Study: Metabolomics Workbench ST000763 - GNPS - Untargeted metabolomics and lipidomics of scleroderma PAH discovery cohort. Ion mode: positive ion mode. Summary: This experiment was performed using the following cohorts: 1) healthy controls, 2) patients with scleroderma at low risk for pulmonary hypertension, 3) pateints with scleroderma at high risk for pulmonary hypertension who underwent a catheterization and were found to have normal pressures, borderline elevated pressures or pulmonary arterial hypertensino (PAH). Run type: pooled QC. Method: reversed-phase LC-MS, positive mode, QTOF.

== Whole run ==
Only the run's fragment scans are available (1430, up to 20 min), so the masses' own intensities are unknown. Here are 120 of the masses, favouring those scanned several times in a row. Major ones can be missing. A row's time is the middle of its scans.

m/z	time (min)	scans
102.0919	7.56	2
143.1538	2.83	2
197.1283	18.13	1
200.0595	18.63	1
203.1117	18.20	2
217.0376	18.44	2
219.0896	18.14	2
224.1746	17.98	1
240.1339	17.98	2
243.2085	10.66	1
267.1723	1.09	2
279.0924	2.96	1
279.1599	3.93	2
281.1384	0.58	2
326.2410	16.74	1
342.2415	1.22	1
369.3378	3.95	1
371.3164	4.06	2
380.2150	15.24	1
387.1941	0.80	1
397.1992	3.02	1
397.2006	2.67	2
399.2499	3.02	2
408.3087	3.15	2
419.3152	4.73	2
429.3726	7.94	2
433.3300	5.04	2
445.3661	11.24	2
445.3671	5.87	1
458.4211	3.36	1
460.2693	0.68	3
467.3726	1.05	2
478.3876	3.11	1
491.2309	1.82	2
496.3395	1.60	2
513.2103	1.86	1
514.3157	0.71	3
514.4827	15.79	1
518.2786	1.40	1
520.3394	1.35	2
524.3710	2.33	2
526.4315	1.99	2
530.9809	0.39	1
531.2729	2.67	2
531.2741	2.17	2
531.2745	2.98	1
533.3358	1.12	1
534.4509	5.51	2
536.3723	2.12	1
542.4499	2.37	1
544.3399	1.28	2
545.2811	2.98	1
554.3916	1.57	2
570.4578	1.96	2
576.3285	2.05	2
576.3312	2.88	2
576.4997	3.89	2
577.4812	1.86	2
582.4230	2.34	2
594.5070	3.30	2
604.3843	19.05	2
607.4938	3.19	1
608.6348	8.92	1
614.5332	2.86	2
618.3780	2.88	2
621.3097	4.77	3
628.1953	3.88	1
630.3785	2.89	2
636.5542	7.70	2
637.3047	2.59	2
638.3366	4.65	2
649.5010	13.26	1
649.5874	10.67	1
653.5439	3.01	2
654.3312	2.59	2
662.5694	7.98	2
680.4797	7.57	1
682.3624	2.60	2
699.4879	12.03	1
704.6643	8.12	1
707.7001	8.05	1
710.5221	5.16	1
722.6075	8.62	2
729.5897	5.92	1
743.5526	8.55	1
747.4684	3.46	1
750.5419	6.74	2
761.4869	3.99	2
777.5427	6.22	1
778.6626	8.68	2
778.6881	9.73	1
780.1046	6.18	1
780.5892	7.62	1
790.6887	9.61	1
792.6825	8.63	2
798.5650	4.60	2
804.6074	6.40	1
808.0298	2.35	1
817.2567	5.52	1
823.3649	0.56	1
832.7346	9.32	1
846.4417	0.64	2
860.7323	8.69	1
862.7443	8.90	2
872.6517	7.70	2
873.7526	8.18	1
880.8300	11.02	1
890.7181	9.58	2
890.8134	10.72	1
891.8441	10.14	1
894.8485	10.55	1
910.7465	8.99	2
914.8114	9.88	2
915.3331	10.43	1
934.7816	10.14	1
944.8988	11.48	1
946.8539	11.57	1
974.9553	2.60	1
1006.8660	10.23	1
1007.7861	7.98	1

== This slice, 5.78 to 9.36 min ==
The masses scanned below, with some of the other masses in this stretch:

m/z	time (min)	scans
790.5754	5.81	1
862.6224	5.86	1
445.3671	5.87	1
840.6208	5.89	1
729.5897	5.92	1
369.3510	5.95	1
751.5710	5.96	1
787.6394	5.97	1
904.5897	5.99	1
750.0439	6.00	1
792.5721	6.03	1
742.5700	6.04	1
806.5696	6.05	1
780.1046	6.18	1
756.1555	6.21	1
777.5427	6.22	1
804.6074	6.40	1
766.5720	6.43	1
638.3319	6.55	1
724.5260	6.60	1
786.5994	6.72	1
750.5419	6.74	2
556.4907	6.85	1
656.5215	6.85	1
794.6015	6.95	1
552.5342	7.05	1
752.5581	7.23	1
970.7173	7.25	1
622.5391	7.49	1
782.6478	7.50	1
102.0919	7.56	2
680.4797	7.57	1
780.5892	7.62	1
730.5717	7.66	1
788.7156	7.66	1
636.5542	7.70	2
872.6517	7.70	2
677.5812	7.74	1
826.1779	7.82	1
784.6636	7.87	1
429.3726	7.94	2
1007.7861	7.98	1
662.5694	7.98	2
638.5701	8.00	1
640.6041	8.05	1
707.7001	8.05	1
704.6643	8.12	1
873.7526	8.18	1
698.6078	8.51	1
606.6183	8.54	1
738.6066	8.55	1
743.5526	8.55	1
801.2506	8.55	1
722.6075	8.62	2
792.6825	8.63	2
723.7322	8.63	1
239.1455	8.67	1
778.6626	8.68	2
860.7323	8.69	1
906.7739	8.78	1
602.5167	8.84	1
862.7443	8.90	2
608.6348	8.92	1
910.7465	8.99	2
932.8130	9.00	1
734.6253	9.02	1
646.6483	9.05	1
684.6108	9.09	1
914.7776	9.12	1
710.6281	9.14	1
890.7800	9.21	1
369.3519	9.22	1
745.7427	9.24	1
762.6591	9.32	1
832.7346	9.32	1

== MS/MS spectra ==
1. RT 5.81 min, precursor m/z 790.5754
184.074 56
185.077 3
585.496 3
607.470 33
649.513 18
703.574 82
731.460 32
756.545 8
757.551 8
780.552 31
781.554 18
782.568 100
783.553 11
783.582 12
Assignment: Level 3: PC O-38:7 | C46H80NO7P | [M+H]+.
Peak formulas, by exact mass:
607.470 = C33H68O7P+
184.074 = C5H15NO4P+

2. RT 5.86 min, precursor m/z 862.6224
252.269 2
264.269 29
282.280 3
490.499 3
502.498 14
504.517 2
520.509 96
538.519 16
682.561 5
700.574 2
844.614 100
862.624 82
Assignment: C46H87NO13, seen as [M+H]+: Hex2Cer 18:1;O2/16:0. Double-bond positions are not determined.
Peak formulas, by exact mass:
862.624 = C46H88NO13+ (precursor)
844.614 = C46H86NO12+ loss of H2O
682.561 = C40H76NO7+
538.519 = C34H68NO3+
520.509 = C34H66NO2+
504.517 = C34H66NO+
502.498 = C34H64NO+
282.280 = C18H36NO+
264.269 = C18H34N+
252.269 = C17H34N+

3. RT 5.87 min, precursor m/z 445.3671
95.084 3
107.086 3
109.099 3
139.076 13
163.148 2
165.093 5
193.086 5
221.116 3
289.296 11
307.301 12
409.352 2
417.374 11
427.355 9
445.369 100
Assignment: Ion formula C29H49O3+; adduct and structure open.
Peak formulas, by exact mass:
445.369 = C29H49O3+ (precursor)
417.374 = C28H49O2+ loss of CO
307.301 = C21H39O+
193.086 = C11H13O3+
165.093 = C10H13O2+
163.148 = C12H19+
139.076 = C8H11O2+
107.086 = C8H11+

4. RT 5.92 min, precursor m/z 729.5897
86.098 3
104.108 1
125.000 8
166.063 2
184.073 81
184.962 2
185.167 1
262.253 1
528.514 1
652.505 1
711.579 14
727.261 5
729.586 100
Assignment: Lipid: SM 36:2;O2 (C41H81N2O6P, [M+H]+).
Peak formulas, by exact mass:
729.586 = C41H82N2O6P+ (precursor)
711.579 = C41H80N2O5P+ loss of H2O
184.073 = C5H15NO4P+
125.000 = C2H6O4P+

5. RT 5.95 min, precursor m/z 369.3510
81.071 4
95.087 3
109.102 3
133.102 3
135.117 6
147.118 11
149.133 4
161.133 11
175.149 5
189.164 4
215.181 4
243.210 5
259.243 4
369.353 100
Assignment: Ion formula C27H45+; adduct and structure open. Class: Steroids and steroid derivatives.
Peak formulas, by exact mass:
369.353 = C27H45+ (precursor)
259.243 = C19H31+
243.210 = C18H27+
215.181 = C16H23+
189.164 = C14H21+
175.149 = C13H19+
161.133 = C12H17+
149.133 = C11H17+
147.118 = C11H15+
135.117 = C10H15+
133.102 = C10H13+
109.102 = C8H13+
81.071 = C6H9+

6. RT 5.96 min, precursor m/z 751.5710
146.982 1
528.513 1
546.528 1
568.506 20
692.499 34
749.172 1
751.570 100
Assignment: Appears at about the same time as scan 4, and together they fit one molecule, C41H81N2O6P, as [M+H]+ there and [M+Na]+ here. [M+Na]+ of SM 36:2;O2, C41H81N2O6P.
Peak formulas, by exact mass:
751.570 = C41H81N2NaO6P+ (precursor)
692.499 = C38H72NNaO6P+ loss of C3H9N
568.506 = C36H67NNaO2+

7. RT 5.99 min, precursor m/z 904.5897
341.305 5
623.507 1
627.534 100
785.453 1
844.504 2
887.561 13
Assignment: Fragments are those of a phosphatidylinositol. Mass fits PI 38:4, C47H83O13P, as [M+NH4]+.
Peak formulas, by exact mass:
627.534 = C41H71O4+
341.305 = C21H41O3+

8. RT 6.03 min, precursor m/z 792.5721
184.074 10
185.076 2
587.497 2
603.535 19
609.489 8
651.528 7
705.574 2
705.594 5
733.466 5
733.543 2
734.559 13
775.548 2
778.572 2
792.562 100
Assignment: Ion formula probably C42H83NO10P+.
Peak formulas, by exact mass:
775.548 = C42H80O10P+ loss of NH3
733.543 = C40H78O9P+ loss of C2H5NO
603.535 = C39H71O4+
184.074 = C5H15NO4P+

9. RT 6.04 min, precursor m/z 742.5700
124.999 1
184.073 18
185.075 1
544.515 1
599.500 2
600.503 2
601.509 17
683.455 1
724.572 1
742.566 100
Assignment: [M+H]+ of PC O-34:3, C42H80NO7P (rule-based lipid annotation).
Peak formulas, by exact mass:
184.073 = C5H15NO4P+

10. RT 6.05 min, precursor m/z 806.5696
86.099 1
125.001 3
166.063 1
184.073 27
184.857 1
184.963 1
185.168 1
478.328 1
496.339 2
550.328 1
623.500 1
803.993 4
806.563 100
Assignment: phosphatidylcholine; PC 38:6; C46H80NO8P; [M+H]+. Only the total of carbons and double bonds is known.
Peak formulas, by exact mass:
806.563 = C46H81NO8P+ (precursor)
496.339 = C24H51NO7P+
184.073 = C5H15NO4P+
125.001 = C2H6O4P+

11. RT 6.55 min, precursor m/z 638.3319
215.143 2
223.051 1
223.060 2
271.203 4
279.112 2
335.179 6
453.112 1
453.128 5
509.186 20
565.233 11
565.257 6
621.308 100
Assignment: Losses from the precursor: NH3 to 621.308. No confident formula. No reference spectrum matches.

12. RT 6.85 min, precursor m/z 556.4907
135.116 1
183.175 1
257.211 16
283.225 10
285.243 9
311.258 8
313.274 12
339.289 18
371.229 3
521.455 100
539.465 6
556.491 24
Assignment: Ion formula C33H66NO5+; adduct and structure open.

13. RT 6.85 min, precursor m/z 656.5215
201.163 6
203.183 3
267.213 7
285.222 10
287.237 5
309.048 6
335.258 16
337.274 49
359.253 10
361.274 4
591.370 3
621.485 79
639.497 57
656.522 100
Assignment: [M+NH4]+ of DG 38:7, C41H66O5 (rule-based lipid annotation). Sum composition; the individual chains are not resolved.
Peak formulas, by exact mass:
656.522 = C41H70NO5+ (precursor)
639.497 = C41H67O5+ loss of NH3
361.274 = C23H37O3+
337.274 = C21H37O3+
335.258 = C21H35O3+
287.237 = C20H31O+
285.222 = C20H29O+
267.213 = C20H27+
201.163 = C15H21+

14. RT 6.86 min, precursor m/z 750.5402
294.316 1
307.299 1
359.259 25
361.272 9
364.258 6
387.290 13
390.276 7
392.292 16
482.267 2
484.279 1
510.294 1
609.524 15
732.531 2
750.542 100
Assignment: [M+H]+ of PE O-38:6, C43H76NO7P.
Peak formulas, by exact mass:
750.542 = C43H77NO7P+ (precursor)
732.531 = C43H75NO6P+ loss of H2O
482.267 = C25H41NO6P+
392.292 = C20H43NO4P+
390.276 = C20H41NO4P+
387.290 = C25H39O3+
359.259 = C23H35O3+
307.299 = C21H39O+
294.316 = C20H40N+

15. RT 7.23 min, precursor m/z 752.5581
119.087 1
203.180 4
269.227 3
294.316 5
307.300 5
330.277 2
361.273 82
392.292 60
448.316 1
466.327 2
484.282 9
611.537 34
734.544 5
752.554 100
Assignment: Tentative: PE O-38:5 (C43H78NO7P, [M+H]+). Sum composition; the individual chains are not resolved. (ether phosphatidylethanolamine).
Peak formulas, by exact mass:
752.554 = C43H79NO7P+ (precursor)
484.282 = C25H43NO6P+
392.292 = C20H43NO4P+
361.273 = C23H37O3+
307.300 = C21H39O+
294.316 = C20H40N+
203.180 = C15H23+
119.087 = C9H11+

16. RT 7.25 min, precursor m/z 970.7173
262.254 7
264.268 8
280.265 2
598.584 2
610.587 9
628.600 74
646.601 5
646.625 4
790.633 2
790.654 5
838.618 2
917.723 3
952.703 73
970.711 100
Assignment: C54H99NO13, [M+H]+: Hex2Cer 42:3;O2 or an isomer (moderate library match). Sum composition; the individual chains are not resolved.
Peak formulas, by exact mass:
970.711 = C54H100NO13+ (precursor)
646.601 = C38H80NO6+
280.265 = C18H34NO+
262.254 = C18H32N+

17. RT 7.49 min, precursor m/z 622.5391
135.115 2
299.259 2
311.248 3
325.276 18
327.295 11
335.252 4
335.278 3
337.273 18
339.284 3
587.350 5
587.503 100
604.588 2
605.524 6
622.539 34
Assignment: Ion formula probably C38H72NO5+.
Peak formulas, by exact mass:
622.539 = C38H72NO5+ (precursor)
587.503 = C38H67O4+ loss of H2O + NH3
337.273 = C21H37O3+
327.295 = C23H37N+•
325.276 = C20H37O3+

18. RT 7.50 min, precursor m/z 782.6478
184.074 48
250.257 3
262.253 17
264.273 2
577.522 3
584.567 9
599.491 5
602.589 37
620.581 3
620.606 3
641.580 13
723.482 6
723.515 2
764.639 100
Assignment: Tentative: HexCer 18:2;O2/22:0 (C46H87NO8, [M+H]+). Belongs to hexosylceramide.
Peak formulas, by exact mass:
764.639 = C46H86NO7+ loss of H2O
602.589 = C40H76NO2+
584.567 = C36H74NO4+
262.253 = C18H32N+

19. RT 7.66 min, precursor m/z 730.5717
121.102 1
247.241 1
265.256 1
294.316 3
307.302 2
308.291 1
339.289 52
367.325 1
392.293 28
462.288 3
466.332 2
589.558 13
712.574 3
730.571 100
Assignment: Level 3: C41H80NO7P | [M+H]+ | PE O-36:2 or isomer. Sum composition; the individual chains are not resolved.
Peak formulas, by exact mass:
730.571 = C41H81NO7P+ (precursor)
466.332 = C23H49NO6P+
392.293 = C20H43NO4P+
339.289 = C21H39O3+
294.316 = C20H40N+
121.102 = C9H13+

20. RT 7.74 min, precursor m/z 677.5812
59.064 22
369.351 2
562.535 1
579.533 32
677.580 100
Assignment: Ion formula C41H77N2O5+; adduct and structure open. Another ion of the same compound would help confirm this.
Peak formulas, by exact mass:
677.580 = C41H77N2O5+ (precursor)
579.533 = C37H71O4+ loss of C4H6N2O

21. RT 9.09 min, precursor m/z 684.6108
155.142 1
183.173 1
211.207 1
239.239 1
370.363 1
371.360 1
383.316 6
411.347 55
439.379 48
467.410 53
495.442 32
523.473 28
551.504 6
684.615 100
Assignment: triacylglycerol; TG 38:0; C41H78O6; [M+NH4]+.
Peak formulas, by exact mass:
684.615 = C41H82NO6+ (precursor)
551.504 = C35H67O4+
523.473 = C33H63O4+
495.442 = C31H59O4+
467.410 = C29H55O4+
439.379 = C27H51O4+
411.347 = C25H47O4+
383.316 = C23H43O4+

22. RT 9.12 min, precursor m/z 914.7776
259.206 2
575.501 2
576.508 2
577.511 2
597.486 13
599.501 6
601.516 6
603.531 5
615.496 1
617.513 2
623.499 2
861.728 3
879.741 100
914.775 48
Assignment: Likely formula C57H100O7 ([M+NH4]+, ion C57H104NO7+). Class: Glycerolipids.
Peak formulas, by exact mass:
914.775 = C57H104NO7+ (precursor)
879.741 = C57H99O6+ loss of H2O + NH3
597.486 = C39H65O4+

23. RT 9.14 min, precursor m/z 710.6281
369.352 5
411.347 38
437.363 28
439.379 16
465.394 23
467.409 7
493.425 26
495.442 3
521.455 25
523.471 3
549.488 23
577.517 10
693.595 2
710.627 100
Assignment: Lipid: TG 40:1 (C43H80O6, [M+NH4]+).
Peak formulas, by exact mass:
710.627 = C43H84NO6+ (precursor)
577.517 = C37H69O4+
549.488 = C35H65O4+
523.471 = C33H63O4+
521.455 = C33H61O4+
495.442 = C31H59O4+
493.425 = C31H57O4+
467.409 = C29H55O4+
465.394 = C29H53O4+
439.379 = C27H51O4+
437.363 = C27H49O4+
411.347 = C25H47O4+
369.352 = C27H45+

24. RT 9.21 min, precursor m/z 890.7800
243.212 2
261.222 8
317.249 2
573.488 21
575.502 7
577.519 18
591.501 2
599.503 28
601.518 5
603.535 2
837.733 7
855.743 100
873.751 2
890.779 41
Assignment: Likely formula C55H100O7 ([M+NH4]+, ion C55H104NO7+). Class: Glycerolipids.
Peak formulas, by exact mass:
890.779 = C55H104NO7+ (precursor)
855.743 = C55H99O6+ loss of H2O + NH3
837.733 = C55H97O5+ loss of 2 H2O + NH3
601.518 = C39H69O4+
577.519 = C37H69O4+
575.502 = C37H67O4+
573.488 = C37H65O4+
261.222 = C18H29O+

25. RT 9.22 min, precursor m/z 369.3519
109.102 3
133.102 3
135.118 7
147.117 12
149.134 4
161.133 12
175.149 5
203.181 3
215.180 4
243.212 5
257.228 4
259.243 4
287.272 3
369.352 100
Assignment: Ion formula C27H45+; adduct and structure open. Class: Steroids and steroid derivatives. May be an in-source fragment.
Peak formulas, by exact mass:
369.352 = C27H45+ (precursor)
287.272 = C21H35+ loss of C6H10
259.243 = C19H31+
257.228 = C19H29+
243.212 = C18H27+
215.180 = C16H23+
203.181 = C15H23+
175.149 = C13H19+
161.133 = C12H17+
147.117 = C11H15+
135.118 = C10H15+
133.102 = C10H13+
109.102 = C8H13+

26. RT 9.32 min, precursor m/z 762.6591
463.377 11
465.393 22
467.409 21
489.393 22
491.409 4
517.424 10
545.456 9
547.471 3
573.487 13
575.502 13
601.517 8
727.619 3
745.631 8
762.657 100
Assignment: triacylglycerol; TG 44:3; C47H84O6; [M+NH4]+.
Peak formulas, by exact mass:
762.657 = C47H88NO6+ (precursor)
601.517 = C39H69O4+
575.502 = C37H67O4+
573.487 = C37H65O4+
547.471 = C35H63O4+
545.456 = C35H61O4+
517.424 = C33H57O4+
491.409 = C31H55O4+
489.393 = C31H53O4+
467.409 = C29H55O4+
465.393 = C29H53O4+
463.377 = C29H51O4+

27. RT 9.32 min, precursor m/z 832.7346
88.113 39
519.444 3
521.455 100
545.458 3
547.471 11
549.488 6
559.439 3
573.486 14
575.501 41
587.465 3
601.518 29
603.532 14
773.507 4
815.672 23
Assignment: Ion formula C52H98NO6+; adduct and structure open. Class: Glycerolipids.
Peak formulas, by exact mass:
601.518 = C39H69O4+
573.486 = C37H65O4+
549.488 = C35H65O4+
547.471 = C35H63O4+
521.455 = C33H61O4+

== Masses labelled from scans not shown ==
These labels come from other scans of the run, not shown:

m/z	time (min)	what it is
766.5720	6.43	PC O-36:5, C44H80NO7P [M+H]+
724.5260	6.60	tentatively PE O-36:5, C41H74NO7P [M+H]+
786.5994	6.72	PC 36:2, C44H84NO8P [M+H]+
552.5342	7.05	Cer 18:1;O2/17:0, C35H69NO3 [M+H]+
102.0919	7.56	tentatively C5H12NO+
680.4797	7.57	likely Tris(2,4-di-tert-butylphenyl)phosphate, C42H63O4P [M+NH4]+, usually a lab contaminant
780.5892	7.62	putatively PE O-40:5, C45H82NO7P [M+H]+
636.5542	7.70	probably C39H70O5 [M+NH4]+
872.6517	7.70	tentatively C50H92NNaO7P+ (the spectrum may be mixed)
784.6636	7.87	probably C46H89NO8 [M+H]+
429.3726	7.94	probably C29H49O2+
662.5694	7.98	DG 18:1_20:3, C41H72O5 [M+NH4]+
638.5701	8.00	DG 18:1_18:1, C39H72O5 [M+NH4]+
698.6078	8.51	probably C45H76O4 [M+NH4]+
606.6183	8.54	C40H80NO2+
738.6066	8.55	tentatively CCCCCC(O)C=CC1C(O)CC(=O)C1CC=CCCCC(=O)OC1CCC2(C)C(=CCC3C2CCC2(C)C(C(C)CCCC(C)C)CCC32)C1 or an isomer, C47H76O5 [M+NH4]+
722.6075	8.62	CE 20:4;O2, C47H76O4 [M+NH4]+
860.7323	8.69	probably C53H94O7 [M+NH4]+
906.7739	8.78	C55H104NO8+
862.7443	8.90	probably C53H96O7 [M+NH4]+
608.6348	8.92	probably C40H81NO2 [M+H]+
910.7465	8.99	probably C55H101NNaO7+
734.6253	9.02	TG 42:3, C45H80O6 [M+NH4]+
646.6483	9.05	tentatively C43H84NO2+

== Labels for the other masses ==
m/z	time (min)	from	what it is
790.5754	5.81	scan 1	PC O-38:7, C46H80NO7P [M+H]+
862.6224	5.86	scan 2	putatively Hex2Cer 18:1;O2/16:0, C46H87NO13 [M+H]+
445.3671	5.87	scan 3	C29H49O3+
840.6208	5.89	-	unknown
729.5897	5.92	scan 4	SM 36:2;O2, C41H81N2O6P [M+H]+
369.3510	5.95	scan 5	C27H45+
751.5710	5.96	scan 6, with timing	probably [M+Na]+ of the molecule that gives 729.5897 (SM 36:2;O2)
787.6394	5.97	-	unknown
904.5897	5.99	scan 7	PI 38:4, C47H83O13P [M+NH4]+
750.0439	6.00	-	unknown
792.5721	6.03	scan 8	tentatively C42H83NO10P+
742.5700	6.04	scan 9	PC O-34:3, C42H80NO7P [M+H]+
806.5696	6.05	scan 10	PC 38:6, C46H80NO8P [M+H]+
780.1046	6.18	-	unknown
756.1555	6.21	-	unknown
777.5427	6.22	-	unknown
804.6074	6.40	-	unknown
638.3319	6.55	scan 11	unknown
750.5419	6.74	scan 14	PE O-38:6, C43H76NO7P [M+H]+
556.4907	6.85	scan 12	probably C33H66NO5+
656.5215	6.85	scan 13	DG 38:7, C41H66O5 [M+NH4]+
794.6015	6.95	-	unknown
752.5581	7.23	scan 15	tentatively PE O-38:5 or an isomer, C43H78NO7P [M+H]+
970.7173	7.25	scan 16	tentatively Hex2Cer 42:3;O2 or an isomer, C54H99NO13 [M+H]+
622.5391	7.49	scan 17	tentatively C38H72NO5+
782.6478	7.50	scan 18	tentatively HexCer 18:2;O2/22:0 or an isomer, C46H87NO8 [M+H]+
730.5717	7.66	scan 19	tentatively PE O-36:2 or an isomer, C41H80NO7P [M+H]+
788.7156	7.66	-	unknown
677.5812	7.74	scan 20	probably C41H77N2O5+
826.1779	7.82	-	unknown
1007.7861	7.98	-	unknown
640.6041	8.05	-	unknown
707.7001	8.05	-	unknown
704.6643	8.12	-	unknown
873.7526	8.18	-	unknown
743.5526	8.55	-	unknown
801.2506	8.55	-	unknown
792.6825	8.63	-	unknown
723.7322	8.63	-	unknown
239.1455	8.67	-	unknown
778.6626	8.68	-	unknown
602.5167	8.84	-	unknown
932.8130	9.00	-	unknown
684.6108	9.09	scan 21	TG 38:0, C41H78O6 [M+NH4]+
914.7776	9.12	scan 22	probably C57H100O7 [M+NH4]+
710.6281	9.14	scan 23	TG 40:1, C43H80O6 [M+NH4]+
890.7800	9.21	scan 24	probably C55H100O7 [M+NH4]+
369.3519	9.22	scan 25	C27H45+
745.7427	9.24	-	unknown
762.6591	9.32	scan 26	TG 44:3, C47H84O6 [M+NH4]+
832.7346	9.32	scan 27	C52H98NO6+

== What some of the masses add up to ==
- At 5.92 min, 2 masses probably come from one molecule, SM 36:2;O2 (C41H81N2O6P): 729.5897 [M+H]+ and 751.5710 [M+Na]+.